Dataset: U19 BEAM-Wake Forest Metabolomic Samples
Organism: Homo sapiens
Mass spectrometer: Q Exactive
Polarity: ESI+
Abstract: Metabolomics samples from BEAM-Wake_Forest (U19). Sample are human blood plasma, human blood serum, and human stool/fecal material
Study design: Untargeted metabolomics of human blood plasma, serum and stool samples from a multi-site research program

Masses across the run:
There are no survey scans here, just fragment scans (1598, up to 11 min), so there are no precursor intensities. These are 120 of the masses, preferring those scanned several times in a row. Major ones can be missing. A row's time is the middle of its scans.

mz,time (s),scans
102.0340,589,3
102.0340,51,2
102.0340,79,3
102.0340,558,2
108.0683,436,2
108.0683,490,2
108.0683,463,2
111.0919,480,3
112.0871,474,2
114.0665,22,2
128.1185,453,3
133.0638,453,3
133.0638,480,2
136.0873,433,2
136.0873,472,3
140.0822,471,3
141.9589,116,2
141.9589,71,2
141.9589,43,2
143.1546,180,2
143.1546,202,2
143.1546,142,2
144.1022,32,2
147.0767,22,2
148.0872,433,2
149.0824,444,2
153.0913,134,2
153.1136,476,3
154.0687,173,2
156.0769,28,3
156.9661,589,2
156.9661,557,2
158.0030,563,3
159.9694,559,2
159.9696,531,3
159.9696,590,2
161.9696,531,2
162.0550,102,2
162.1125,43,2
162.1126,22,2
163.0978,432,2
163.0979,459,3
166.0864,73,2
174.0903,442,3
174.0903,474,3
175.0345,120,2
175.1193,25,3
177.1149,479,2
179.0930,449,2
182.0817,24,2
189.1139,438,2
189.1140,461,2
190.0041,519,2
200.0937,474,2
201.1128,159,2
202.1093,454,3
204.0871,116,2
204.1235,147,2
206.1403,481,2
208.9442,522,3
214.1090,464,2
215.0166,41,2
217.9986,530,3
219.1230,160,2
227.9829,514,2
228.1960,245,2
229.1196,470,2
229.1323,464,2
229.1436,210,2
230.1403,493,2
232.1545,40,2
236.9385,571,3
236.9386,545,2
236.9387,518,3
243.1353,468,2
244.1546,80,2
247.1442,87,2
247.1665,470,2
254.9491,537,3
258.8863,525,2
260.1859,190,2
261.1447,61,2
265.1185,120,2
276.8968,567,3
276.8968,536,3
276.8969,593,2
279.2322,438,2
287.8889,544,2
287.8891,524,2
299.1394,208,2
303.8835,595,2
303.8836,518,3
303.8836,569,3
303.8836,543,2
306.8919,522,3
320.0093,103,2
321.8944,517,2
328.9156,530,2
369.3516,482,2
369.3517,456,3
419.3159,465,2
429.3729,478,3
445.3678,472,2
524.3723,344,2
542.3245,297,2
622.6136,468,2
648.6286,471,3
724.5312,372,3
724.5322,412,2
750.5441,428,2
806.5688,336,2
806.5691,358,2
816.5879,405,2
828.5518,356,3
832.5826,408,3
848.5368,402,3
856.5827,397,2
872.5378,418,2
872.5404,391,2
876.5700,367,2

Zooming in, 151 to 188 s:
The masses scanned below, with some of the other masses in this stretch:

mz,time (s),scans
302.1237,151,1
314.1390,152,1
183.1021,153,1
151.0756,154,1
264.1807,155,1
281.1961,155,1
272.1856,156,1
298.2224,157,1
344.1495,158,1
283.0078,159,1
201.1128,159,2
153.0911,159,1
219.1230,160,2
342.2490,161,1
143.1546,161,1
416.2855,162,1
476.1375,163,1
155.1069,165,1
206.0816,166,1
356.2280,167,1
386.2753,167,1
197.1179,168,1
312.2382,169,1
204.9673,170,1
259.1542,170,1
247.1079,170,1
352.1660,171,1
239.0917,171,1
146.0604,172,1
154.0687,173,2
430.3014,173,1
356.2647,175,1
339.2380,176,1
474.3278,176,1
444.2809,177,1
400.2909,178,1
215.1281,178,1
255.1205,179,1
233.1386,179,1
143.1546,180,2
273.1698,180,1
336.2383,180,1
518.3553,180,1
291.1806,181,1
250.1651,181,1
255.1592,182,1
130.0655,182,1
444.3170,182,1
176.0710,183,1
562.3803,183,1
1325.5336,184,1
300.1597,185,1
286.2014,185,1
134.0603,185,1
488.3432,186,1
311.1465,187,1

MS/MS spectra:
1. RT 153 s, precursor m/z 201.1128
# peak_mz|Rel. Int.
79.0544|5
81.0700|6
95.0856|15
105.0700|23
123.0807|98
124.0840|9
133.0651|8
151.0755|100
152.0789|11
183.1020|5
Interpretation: Likely formula C10H16O4 ([M+H]+, ion C10H17O4+). Confidence 0.93.
Ranked candidates for C10H16O4 [M+H]+:
  COC(=O)C1C(CC=O)CC(O)C1C: 0.13
  COC(=O)C1CC2CCC1C(O)C2O: 0.05
  2-(4-methoxycarbonylcyclohexyl)acetic acid, COC(=O)C1CCC(CC(=O)O)CC1: 0.04
  methyl 5-(5-oxooxolan-2-yl)pentanoate, COC(=O)CCCCC1CCC(=O)O1: 0.03
  other: 0.75
Peak formulas, by exact mass:
  79.0544 C6H7+ (C4H10O4 lost)
  81.0700 C6H9+ (C4H8O4 lost)
  95.0856 C7H11+ (C3H6O4 lost)
  105.0700 C8H9+
  123.0807 C8H11O+ (C2H6O3 lost)
  133.0651 C9H9O+
  151.0755 C9H11O2+
  183.1020 C10H15O3+ (H2O lost)

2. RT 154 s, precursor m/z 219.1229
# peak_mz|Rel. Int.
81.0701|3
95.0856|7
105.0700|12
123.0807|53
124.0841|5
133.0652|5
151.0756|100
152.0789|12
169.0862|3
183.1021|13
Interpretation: Likely formula C10H18O5 ([M+H]+, ion C10H19O5+). Confidence 0.99.
Peak formulas, by exact mass:
  95.0856 C7H11+ (C3H8O5 lost)
  105.0700 C8H9+
  123.0807 C8H11O+
  133.0652 C9H9O+
  151.0756 C9H11O2+
  183.1021 C10H15O3+ (2 H2O lost)

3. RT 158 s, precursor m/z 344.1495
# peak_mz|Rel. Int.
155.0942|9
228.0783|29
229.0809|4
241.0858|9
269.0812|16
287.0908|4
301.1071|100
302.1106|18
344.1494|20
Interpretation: Composition C19H22NO5+; not identified further. Confidence 0.94.
Peak formulas, by exact mass:
  228.0783 C14H12O3+•
  241.0858 C15H13O3+ (C4H9NO2 lost)
  269.0812 C16H13O4+ (C3H9NO lost)
  301.1071 C17H17O5+ (C2H5N lost)
  344.1494 precursor

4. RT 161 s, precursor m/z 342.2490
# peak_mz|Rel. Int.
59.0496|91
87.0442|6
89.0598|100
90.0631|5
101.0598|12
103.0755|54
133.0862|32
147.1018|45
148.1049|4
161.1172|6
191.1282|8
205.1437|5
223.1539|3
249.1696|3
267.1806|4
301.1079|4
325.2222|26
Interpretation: Likely formula C15H32O7 ([M+NH4]+, ion C15H36NO7+). Confidence 0.99.
Ranked candidates for C15H32O7 [M+NH4]+:
  CCOCCOCCOCCOCCOCCOCCOC: 0.11
  COCCOCCCOCCOCCOCCOCCOC (in silico): 0.08
  OCCCOCCCOCCCOCCOCCOCCO (in silico): 0.03
  other: 0.78
Peak formulas, by exact mass:
  59.0496 C3H7O+
  87.0442 C4H7O2+
  89.0598 C4H9O2+
  101.0598 C5H9O2+
  103.0755 C5H11O2+
  133.0862 C6H13O3+
  147.1018 C7H15O3+
  161.1172 C8H17O3+
  267.1806 C12H27O6+ (C3H9NO lost)
  325.2222 C15H33O7+ (NH3 lost)

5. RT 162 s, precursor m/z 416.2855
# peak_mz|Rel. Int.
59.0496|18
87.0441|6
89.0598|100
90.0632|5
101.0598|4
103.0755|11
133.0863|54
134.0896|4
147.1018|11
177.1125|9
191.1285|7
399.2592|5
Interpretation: Likely formula C18H38O9 ([M+NH4]+, ion C18H42NO9+). Confidence 0.99.
Ranked candidates for C18H38O9 [M+NH4]+:
  CC(O)COC(C)COCCOCCOCCOCCOCCOCCO (in silico): 0.13
  COCCOCCOCCOCCOCCOCCOCCOCCCO: 0.05
  COCCOCCOCCOCCOCCOCCOCCOCCOC: 0.05
  CC(CO)OCC(C)OCCOCCOCCOCCOCCOCCO (in silico): 0.03
  other: 0.74
Peak formulas, by exact mass:
  59.0496 C3H7O+
  87.0441 C4H7O2+
  89.0598 C4H9O2+
  103.0755 C5H11O2+
  133.0863 C6H13O3+
  147.1018 C7H15O3+
  177.1125 C8H17O4+
  191.1285 C9H19O4+
  399.2592 C18H39O9+ (NH3 lost)

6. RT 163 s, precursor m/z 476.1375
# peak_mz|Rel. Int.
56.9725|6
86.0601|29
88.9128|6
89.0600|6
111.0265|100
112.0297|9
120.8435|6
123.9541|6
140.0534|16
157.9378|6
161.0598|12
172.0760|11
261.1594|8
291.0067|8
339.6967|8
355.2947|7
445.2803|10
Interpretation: Low-mass fragments fit 89.0600 C4H9O2+, 86.0601 C4H8NO+.

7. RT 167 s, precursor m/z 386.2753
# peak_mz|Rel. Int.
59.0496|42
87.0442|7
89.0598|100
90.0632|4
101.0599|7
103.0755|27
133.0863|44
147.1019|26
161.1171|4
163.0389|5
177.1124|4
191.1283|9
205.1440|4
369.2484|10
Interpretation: Likely formula C17H36O8 ([M+NH4]+, ion C17H40NO8+). Confidence 0.99.
Peak formulas, by exact mass:
  59.0496 C3H7O+
  87.0442 C4H7O2+
  89.0598 C4H9O2+
  101.0599 C5H9O2+
  103.0755 C5H11O2+
  133.0863 C6H13O3+
  147.1019 C7H15O3+
  191.1283 C9H19O4+
  369.2484 C17H37O8+ (NH3 lost)

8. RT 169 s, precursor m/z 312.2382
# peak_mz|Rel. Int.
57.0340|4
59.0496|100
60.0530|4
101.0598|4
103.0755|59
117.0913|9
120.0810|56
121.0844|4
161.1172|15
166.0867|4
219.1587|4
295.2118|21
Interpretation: Composition C14H34NO6+; not identified further. Confidence 1.00. Likely class: Organooxygen compounds.
Peak formulas, by exact mass:
  59.0496 C3H7O+
  103.0755 C5H11O2+
  117.0913 C6H13O2+
  161.1172 C8H17O3+
  295.2118 C14H31O6+ (NH3 lost)

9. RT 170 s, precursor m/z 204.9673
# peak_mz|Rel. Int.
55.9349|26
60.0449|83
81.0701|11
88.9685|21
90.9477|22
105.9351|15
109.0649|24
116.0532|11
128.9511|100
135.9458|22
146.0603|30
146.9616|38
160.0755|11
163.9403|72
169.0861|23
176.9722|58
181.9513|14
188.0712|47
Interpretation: Likely iron adduct ion: FeC4H7NO5+. A better scan would help confirm this. Confidence 0.92.

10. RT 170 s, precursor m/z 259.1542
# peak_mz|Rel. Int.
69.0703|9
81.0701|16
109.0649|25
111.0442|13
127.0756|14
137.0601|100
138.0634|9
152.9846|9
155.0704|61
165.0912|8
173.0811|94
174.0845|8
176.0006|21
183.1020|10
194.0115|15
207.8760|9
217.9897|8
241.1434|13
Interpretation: Likely formula C13H22O5 ([M+H]+, ion C13H23O5+). Confidence 0.78.
Peak formulas, by exact mass:
  69.0703 C5H9+ (C8H14O5 lost)
  81.0701 C6H9+ (C7H14O5 lost)
  109.0649 C7H9O+ (C6H14O4 lost)
  111.0442 C6H7O2+ (C7H16O3 lost)
  127.0756 C7H11O2+ (C6H12O3 lost)
  137.0601 C8H9O2+
  155.0704 C8H11O3+ (C5H12O2 lost)
  165.0912 C10H13O2+
  173.0811 C8H13O4+ (C5H10O lost)
  183.1020 C10H15O3+ (C3H8O2 lost)
  241.1434 C13H21O4+ (H2O lost)

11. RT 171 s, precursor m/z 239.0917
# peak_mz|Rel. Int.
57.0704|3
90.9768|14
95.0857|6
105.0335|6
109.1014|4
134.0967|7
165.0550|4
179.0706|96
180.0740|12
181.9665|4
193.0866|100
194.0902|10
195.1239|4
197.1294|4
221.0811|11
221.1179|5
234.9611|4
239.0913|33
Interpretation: Likely formula C12H14O5 ([M+H]+, ion C12H15O5+). Confidence 0.95.
Ranked candidates for C12H14O5 [M+H]+:
  3-carboxy-4-methyl-5-propylene-2-furanpropanoic acid, CC=Cc1oc(CCC(=O)O)c(C(=O)O)c1C: 0.35
  3,4-dimethyl-5-carboxyethyl-2-furanacrylic acid, Cc1c(C=CC(=O)O)oc(CCC(=O)O)c1C: 0.14
  CC1=CC(=O)C(CC(=O)O)(CC(=O)O)C(C)=C1: 0.04
  CC1=CC=C(C)C(CC(=O)O)(CC(=O)O)C1=O: 0.03
  other: 0.44
Peak formulas, by exact mass:
  95.0857 C7H11+ (C5H4O5 lost)
  105.0335 C7H5O+ (C5H10O4 lost)
  179.0706 C10H11O3+ (C2H4O2 lost)
  193.0866 C11H13O3+ (CH2O2 lost)
  221.0811 C12H13O4+ (H2O lost)
  239.0913 precursor

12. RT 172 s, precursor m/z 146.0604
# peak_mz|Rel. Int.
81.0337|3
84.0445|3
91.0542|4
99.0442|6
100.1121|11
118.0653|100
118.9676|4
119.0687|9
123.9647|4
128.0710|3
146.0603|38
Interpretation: Composition C9H8NO+; not identified further. Confidence 1.00. Likely class: Indoles and derivatives.
Peak formulas, by exact mass:
  118.0653 C8H8N+ (CO lost)
  146.0603 precursor

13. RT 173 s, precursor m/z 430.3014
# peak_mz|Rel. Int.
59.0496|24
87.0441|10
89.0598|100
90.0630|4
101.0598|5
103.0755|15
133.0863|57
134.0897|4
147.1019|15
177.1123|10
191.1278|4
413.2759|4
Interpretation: Likely formula C19H40O9 ([M+NH4]+, ion C19H44NO9+). Confidence 0.96.
Peak formulas, by exact mass:
  59.0496 C3H7O+
  87.0441 C4H7O2+
  89.0598 C4H9O2+
  101.0598 C5H9O2+
  103.0755 C5H11O2+
  133.0863 C6H13O3+
  147.1019 C7H15O3+
  177.1123 C8H17O4+
  191.1278 C9H19O4+

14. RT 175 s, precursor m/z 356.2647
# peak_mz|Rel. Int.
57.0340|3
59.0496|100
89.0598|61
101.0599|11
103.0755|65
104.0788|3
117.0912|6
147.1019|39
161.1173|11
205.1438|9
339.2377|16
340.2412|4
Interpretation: Likely formula C16H34O7 ([M+NH4]+, ion C16H38NO7+). Confidence 0.99.
Peak formulas, by exact mass:
  59.0496 C3H7O+
  89.0598 C4H9O2+
  101.0599 C5H9O2+
  103.0755 C5H11O2+
  117.0912 C6H13O2+
  147.1019 C7H15O3+
  161.1173 C8H17O3+
  339.2377 C16H35O7+ (NH3 lost)

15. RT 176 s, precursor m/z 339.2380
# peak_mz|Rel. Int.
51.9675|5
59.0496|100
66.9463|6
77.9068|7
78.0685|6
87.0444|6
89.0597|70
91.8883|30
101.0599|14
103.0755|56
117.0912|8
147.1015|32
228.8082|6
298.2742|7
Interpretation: Comes out with scan 14, and together they fit one molecule, C16H34O7, as [M+NH4]+ there and [M+H]+ here. So this ion is probably C16H35O7+.
Peak formulas, by exact mass:
  59.0496 C3H7O+
  87.0444 C4H7O2+
  89.0597 C4H9O2+
  101.0599 C5H9O2+
  103.0755 C5H11O2+
  117.0912 C6H13O2+
  147.1015 C7H15O3+ (C9H20O4 lost)

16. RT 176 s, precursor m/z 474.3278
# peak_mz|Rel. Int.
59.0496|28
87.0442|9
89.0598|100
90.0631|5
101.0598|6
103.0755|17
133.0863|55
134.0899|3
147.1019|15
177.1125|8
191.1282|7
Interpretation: Likely formula C21H44O10 ([M+NH4]+, ion C21H48NO10+). Confidence 0.99.
Ranked candidates for C21H44O10 [M+NH4]+:
  CCOCCOCCOCCOCCOCCOCCOCCOCCOCCOC: 0.12
  other: 0.88
Peak formulas, by exact mass:
  59.0496 C3H7O+
  87.0442 C4H7O2+
  89.0598 C4H9O2+
  101.0598 C5H9O2+
  103.0755 C5H11O2+
  133.0863 C6H13O3+
  147.1019 C7H15O3+
  177.1125 C8H17O4+
  191.1282 C9H19O4+

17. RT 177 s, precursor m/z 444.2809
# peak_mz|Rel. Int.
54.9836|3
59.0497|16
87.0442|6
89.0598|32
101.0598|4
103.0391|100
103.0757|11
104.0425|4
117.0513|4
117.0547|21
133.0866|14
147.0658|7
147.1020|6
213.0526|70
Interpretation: Likely formula C19H38O10 ([M+NH4]+, ion C19H42NO10+). Confidence 0.95. Likely class: Carboxylic acids and derivatives.
Ranked candidates for C19H38O10 [M+NH4]+:
  CCOC(=O)COCCOCCOCCOCCOCCOCCOCCOC: 0.27
  CCOCCOCCOCCOCCOCCOCCOCCOCC(=O)OC: 0.04
  other: 0.69
Peak formulas, by exact mass:
  59.0497 C3H7O+
  87.0442 C4H7O2+
  89.0598 C4H9O2+
  103.0391 C4H7O3+
  103.0757 C5H11O2+
  117.0547 C5H9O3+
  133.0866 C6H13O3+
  147.0658 C6H11O4+
  147.1020 C7H15O3+

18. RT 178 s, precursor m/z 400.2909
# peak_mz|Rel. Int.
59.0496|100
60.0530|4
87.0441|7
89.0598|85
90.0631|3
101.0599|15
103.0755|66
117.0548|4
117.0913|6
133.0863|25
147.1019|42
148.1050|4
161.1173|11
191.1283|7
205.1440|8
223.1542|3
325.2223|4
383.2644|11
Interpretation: Likely formula C18H38O8 ([M+NH4]+, ion C18H42NO8+). Confidence 0.99.
Peak formulas, by exact mass:
  59.0496 C3H7O+
  87.0441 C4H7O2+
  89.0598 C4H9O2+
  101.0599 C5H9O2+
  103.0755 C5H11O2+
  117.0913 C6H13O2+
  133.0863 C6H13O3+
  147.1019 C7H15O3+
  161.1173 C8H17O3+
  191.1283 C9H19O4+
  205.1440 C10H21O4+
  383.2644 C18H39O8+ (NH3 lost)

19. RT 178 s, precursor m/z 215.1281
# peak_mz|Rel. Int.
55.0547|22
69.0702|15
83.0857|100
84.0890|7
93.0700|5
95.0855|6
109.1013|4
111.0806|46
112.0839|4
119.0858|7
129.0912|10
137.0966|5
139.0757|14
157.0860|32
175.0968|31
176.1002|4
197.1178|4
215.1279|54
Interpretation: Composition C11H19O4+; not identified further. Confidence 1.00.
Peak formulas, by exact mass:
  55.0547 C4H7+ (C7H12O4 lost)
  69.0702 C5H9+ (C6H10O4 lost)
  83.0857 C6H11+ (C5H8O4 lost)
  93.0700 C7H9+ (C4H10O4 lost)
  95.0855 C7H11+ (C4H8O4 lost)
  111.0806 C7H11O+ (C4H8O3 lost)
  119.0858 C9H11+
  129.0912 C7H13O2+ (C4H6O2 lost)
  137.0966 C9H13O+ (C2H6O3 lost)
  139.0757 C8H11O2+ (C3H8O2 lost)
  157.0860 C8H13O3+ (C3H6O lost)
  175.0968 C8H15O4+ (C3H4 lost)
  215.1279 precursor

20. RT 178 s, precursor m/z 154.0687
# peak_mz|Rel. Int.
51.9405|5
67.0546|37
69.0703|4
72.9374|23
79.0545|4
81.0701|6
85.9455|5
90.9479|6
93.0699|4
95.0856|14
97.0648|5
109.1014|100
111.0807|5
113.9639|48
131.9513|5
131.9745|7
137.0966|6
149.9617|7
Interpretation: Low-mass fragments fit 95.0856 C7H11+, 81.0701 C6H9+, 67.0546 C5H7+.

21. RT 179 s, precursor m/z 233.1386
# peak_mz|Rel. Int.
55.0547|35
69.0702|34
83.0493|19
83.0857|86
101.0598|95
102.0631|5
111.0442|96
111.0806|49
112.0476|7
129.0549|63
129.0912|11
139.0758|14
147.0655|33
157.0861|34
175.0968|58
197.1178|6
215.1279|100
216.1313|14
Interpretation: [M+H]+ of C11H20O5; a weak lead is 8-(3-hydroxypropoxy)-8-oxooctanoic acid, O=C(O)CCCCCCC(=O)OCCCO or something close to it. Confidence 0.52.
Ranked candidates for C11H20O5 [M+H]+:
  8-(3-hydroxypropoxy)-8-oxooctanoic acid, O=C(O)CCCCCCC(=O)OCCCO: 0.38
  CC(O)COC(=O)CCCCCCC(=O)O (in silico): 0.04
  other: 0.58
Peak formulas, by exact mass:
  55.0547 C4H7+ (C7H14O5 lost)
  69.0702 C5H9+ (C6H12O5 lost)
  83.0493 C5H7O+ (C6H14O4 lost)
  83.0857 C6H11+ (C5H10O5 lost)
  101.0598 C5H9O2+ (C6H12O3 lost)
  111.0442 C6H7O2+
  111.0806 C7H11O+ (C4H10O4 lost)
  129.0549 C6H9O3+ (C5H12O2 lost)
  129.0912 C7H13O2+ (C4H8O3 lost)
  139.0758 C8H11O2+
  147.0655 C6H11O4+ (C5H10O lost)
  157.0861 C8H13O3+ (C3H8O2 lost)
  175.0968 C8H15O4+ (C3H6O lost)
  197.1178 C11H17O3+ (2 H2O lost)
  215.1279 C11H19O4+ (H2O lost)

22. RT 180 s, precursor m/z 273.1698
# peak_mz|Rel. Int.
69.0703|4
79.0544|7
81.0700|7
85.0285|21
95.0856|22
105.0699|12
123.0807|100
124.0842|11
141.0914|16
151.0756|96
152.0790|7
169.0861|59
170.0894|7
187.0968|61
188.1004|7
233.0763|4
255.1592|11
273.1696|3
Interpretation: Composition C14H25O5+; not identified further. Confidence 0.99.
Peak formulas, by exact mass:
  69.0703 C5H9+
  79.0544 C6H7+ (C8H18O5 lost)
  81.0700 C6H9+ (C8H16O5 lost)
  85.0285 C4H5O2+ (C10H20O3 lost)
  95.0856 C7H11+ (C7H14O5 lost)
  105.0699 C8H9+
  123.0807 C8H11O+ (C6H14O4 lost)
  141.0914 C8H13O2+ (C6H12O3 lost)
  169.0861 C9H13O3+ (C5H12O2 lost)
  187.0968 C9H15O4+ (C5H10O lost)
  255.1592 C14H23O4+ (H2O lost)
  273.1696 precursor

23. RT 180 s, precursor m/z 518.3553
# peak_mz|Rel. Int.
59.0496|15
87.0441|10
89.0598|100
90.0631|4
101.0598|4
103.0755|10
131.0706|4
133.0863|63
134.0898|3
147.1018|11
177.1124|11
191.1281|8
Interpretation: Likely formula C23H48O11 ([M+NH4]+, ion C23H52NO11+). Confidence 0.97. Likely class: Organooxygen compounds.
Peak formulas, by exact mass:
  59.0496 C3H7O+
  87.0441 C4H7O2+
  89.0598 C4H9O2+
  103.0755 C5H11O2+
  133.0863 C6H13O3+
  147.1018 C7H15O3+
  177.1124 C8H17O4+
  191.1281 C9H19O4+

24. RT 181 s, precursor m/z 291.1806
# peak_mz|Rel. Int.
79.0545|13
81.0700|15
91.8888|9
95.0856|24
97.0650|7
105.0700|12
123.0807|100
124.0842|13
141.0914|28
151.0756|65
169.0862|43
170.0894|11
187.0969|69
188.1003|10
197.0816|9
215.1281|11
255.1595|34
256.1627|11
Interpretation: Likely formula C14H26O6 ([M+H]+, ion C14H27O6+). Confidence 0.97.
Peak formulas, by exact mass:
  79.0545 C6H7+
  81.0700 C6H9+
  95.0856 C7H11+ (C7H16O6 lost)
  97.0650 C6H9O+ (C8H18O5 lost)
  105.0700 C8H9+
  123.0807 C8H11O+
  141.0914 C8H13O2+ (C6H14O4 lost)
  151.0756 C9H11O2+
  187.0969 C9H15O4+ (C5H12O2 lost)
  215.1281 C11H19O4+ (C3H8O2 lost)
  255.1595 C14H23O4+ (2 H2O lost)

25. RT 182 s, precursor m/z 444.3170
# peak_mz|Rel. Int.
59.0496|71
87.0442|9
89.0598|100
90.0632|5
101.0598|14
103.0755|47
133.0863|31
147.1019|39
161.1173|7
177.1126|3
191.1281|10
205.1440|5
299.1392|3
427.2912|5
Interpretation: Likely formula C20H42O9 ([M+NH4]+, ion C20H46NO9+). Confidence 0.97. Likely class: Organooxygen compounds.
Peak formulas, by exact mass:
  59.0496 C3H7O+
  87.0442 C4H7O2+
  89.0598 C4H9O2+
  101.0598 C5H9O2+
  103.0755 C5H11O2+
  133.0863 C6H13O3+
  147.1019 C7H15O3+
  161.1173 C8H17O3+
  191.1281 C9H19O4+
  205.1440 C10H21O4+
  427.2912 C20H43O9+ (NH3 lost)

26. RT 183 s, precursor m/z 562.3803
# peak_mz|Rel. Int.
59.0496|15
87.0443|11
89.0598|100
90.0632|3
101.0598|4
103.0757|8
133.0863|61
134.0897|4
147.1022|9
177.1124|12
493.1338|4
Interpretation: Likely formula C25H52O12 ([M+NH4]+, ion C25H56NO12+). Confidence 0.98.
Ranked candidates for C25H52O12 [M+NH4]+:
  CC(C)OCCOCCOCCOCCOCCOCCOCCOCCOCCOCCOCCO: 0.06
  CCOCCOCCOCCOCCOCCOCCOCCOCCOCCOCCOCCOC: 0.05
  CC(COCCOCCOCCOCCOCCO)OCC(C)OCC(C)OCCOCCOCCO (in silico): 0.04
  other: 0.85
Peak formulas, by exact mass:
  59.0496 C3H7O+
  87.0443 C4H7O2+
  89.0598 C4H9O2+
  103.0757 C5H11O2+
  133.0863 C6H13O3+
  147.1022 C7H15O3+
  177.1124 C8H17O4+

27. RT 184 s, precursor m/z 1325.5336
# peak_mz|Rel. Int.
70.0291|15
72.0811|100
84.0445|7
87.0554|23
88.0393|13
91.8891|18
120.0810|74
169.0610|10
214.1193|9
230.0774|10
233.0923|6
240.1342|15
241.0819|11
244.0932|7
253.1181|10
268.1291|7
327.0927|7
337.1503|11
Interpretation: Low-mass fragments fit 169.0610 C7H9N2O3+, 120.0810 C8H10N+, 88.0393 C3H6NO2+, 87.0554 C3H7N2O+, 84.0445 C4H6NO+, 72.0811 C4H10N+, 70.0291 C3H4NO+. Possible markers: 120.0810 (phenylalanine immonium).

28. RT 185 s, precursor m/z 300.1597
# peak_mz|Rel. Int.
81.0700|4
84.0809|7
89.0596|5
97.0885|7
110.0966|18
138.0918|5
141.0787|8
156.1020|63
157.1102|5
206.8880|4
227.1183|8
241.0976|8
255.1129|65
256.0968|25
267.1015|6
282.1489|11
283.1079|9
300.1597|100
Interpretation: Ion formula probably C18H22NO3+. Confidence 0.71.
Peak formulas, by exact mass:
  81.0700 C6H9+
  84.0809 C5H10N+
  110.0966 C7H12N+ (C11H10O3 lost)
  138.0918 C8H12NO+ (C10H10O2 lost)
  156.1020 C8H14NO2+ (C10H8O lost)
  256.0968 C15H14NO3+ (C3H8 lost)
  282.1489 C18H20NO2+ (H2O lost)
  300.1597 precursor

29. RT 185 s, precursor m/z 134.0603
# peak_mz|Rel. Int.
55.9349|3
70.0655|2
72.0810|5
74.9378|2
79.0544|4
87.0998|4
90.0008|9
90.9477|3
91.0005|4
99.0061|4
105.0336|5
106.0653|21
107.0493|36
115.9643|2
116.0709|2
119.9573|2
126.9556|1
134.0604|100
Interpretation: Composition C8H8NO+; not identified further. Confidence 0.94.
Ranked candidates for C8H7NO [M+H]+:
  2-Oxindole, O=C1Cc2ccccc2N1: 0.16
  3-hydroxyindole, Oc1c[nH]c2ccccc12: 0.04
  Isoindolin-1-one, OC1=NCc2ccccc21: 0.04
  5-hydroxyindole, Oc1ccc2[nH]ccc2c1: 0.03
  other: 0.73
Peak formulas, by exact mass:
  79.0544 C6H7+ (C2HNO lost)
  105.0336 C7H5O+ (CH3N lost)
  106.0653 C7H8N+ (CO lost)
  107.0493 C7H7O+ (HCN lost)
  134.0604 precursor

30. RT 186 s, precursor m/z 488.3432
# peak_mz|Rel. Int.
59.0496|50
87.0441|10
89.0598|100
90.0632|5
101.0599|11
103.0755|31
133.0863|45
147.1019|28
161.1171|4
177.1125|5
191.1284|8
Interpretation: Likely formula C22H46O10 ([M+NH4]+, ion C22H50NO10+). Confidence 0.99.
Ranked candidates for C22H46O10 [M+NH4]+:
  CCCOCCOCCOCCOCCOCCOCCOCCOCCOCCOC: 0.28
  COCCOCCOCCOCCOCCOCCOCCOCCOCCOC(C)C: 0.11
  other: 0.61
Peak formulas, by exact mass:
  59.0496 C3H7O+
  87.0441 C4H7O2+
  89.0598 C4H9O2+
  101.0599 C5H9O2+
  103.0755 C5H11O2+
  133.0863 C6H13O3+
  147.1019 C7H15O3+
  161.1171 C8H17O3+
  177.1125 C8H17O4+
  191.1284 C9H19O4+

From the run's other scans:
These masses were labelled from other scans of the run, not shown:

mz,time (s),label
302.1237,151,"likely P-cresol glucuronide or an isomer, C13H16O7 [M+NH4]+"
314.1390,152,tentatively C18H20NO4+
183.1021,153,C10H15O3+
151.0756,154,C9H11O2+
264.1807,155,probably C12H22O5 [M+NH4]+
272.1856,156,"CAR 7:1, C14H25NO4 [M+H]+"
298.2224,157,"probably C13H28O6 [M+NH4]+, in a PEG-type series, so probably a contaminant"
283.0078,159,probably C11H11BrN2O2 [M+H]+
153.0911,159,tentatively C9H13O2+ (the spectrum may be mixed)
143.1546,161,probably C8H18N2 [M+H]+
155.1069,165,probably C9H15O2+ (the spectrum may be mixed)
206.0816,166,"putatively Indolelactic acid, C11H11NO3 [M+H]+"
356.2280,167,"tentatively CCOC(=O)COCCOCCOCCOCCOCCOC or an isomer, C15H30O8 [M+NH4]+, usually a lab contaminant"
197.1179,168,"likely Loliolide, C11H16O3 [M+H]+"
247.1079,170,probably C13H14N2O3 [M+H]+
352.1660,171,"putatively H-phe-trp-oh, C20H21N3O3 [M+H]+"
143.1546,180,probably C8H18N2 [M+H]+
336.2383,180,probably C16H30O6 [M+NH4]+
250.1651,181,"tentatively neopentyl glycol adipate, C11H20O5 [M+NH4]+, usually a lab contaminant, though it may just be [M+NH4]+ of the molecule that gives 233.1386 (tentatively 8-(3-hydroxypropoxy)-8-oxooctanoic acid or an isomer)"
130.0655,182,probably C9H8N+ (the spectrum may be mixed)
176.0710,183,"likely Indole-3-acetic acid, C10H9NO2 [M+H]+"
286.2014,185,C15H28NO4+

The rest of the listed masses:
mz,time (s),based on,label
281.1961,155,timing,"probably [M+H]+ of the molecule that gives 298.2224 (C13H28O6), in a PEG-type series, so probably a contaminant"
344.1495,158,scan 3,C19H22NO5+
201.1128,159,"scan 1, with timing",probably [M+H-H2O]+ of the molecule that gives 219.1230 (C10H18O5)
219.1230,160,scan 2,probably C10H18O5 [M+H]+
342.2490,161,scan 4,"probably C15H32O7 [M+NH4]+, in a PEG-type series, so probably a contaminant"
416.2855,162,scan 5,probably C18H38O9 [M+NH4]+
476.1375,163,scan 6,unknown
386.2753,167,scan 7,"probably C17H36O8 [M+NH4]+, in a PEG-type series, so probably a contaminant"
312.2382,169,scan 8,"C14H34NO6+, in a PEG-type series, so probably a contaminant"
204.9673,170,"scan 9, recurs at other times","probably an iron adduct ion (perhaps background, or a peak's tail)"
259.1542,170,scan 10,probably C13H22O5 [M+H]+
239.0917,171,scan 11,probably C12H14O5 [M+H]+
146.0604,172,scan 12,C9H8NO+
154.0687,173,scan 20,unknown
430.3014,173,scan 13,"probably C19H40O9 [M+NH4]+, in a PEG-type series, so probably a contaminant"
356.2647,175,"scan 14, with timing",probably [M+NH4]+ of the molecule that gives 339.2380 (C16H34O7)
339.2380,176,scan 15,probably C16H34O7 [M+H]+
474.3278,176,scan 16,"probably C21H44O10 [M+NH4]+, in a PEG-type series, so probably a contaminant"
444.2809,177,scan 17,probably C19H38O10 [M+NH4]+
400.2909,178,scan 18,"probably C18H38O8 [M+NH4]+, in a PEG-type series, so probably a contaminant"
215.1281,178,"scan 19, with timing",probably [M+H-H2O]+ of the molecule that gives 233.1386 (tentatively 8-(3-hydroxypropoxy)-8-oxooctanoic acid or an isomer)
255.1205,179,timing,probably [M+Na]+ of the molecule that gives 233.1386 (tentatively 8-(3-hydroxypropoxy)-8-oxooctanoic acid or an isomer)
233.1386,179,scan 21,"tentatively 8-(3-hydroxypropoxy)-8-oxooctanoic acid or an isomer, C11H20O5 [M+H]+"
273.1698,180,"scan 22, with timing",probably [M+H-H2O]+ of the molecule that gives 291.1806 (C14H26O6)
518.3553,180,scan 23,"probably C23H48O11 [M+NH4]+, in a PEG-type series, so probably a contaminant"
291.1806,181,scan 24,probably C14H26O6 [M+H]+
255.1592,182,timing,probably [M+H-2H2O]+ of the molecule that gives 291.1806 (C14H26O6)
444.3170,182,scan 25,"probably C20H42O9 [M+NH4]+, in a PEG-type series, so probably a contaminant"
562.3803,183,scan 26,"probably C25H52O12 [M+NH4]+, in a PEG-type series, so probably a contaminant"
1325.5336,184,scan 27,unknown
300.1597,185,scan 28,tentatively C18H22NO3+
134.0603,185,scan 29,C8H8NO+
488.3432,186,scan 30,"probably C22H46O10 [M+NH4]+, in a PEG-type series, so probably a contaminant"
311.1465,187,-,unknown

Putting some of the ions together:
- At 157 s, 2 masses probably come from one molecule, C13H28O6, in a PEG-type series, so probably a contaminant: 298.2224 [M+NH4]+ and 281.1961 [M+H]+.
- At 160 s, 2 masses probably come from one molecule, C10H18O5: 219.1230 [M+H]+ and 201.1128 [M+H-H2O]+.
- At 176 s, 2 masses probably come from one molecule, C16H34O7: 339.2380 [M+H]+ and 356.2647 [M+NH4]+.
- At 179 s, 3 masses probably come from one molecule, tentatively 8-(3-hydroxypropoxy)-8-oxooctanoic acid or an isomer (C11H20O5): 233.1386 [M+H]+, 255.1205 [M+Na]+ and 215.1281 [M+H-H2O]+.
- At 181 s, 3 masses probably come from one molecule, C14H26O6: 291.1806 [M+H]+, 273.1698 [M+H-H2O]+ and 255.1592 [M+H-2H2O]+.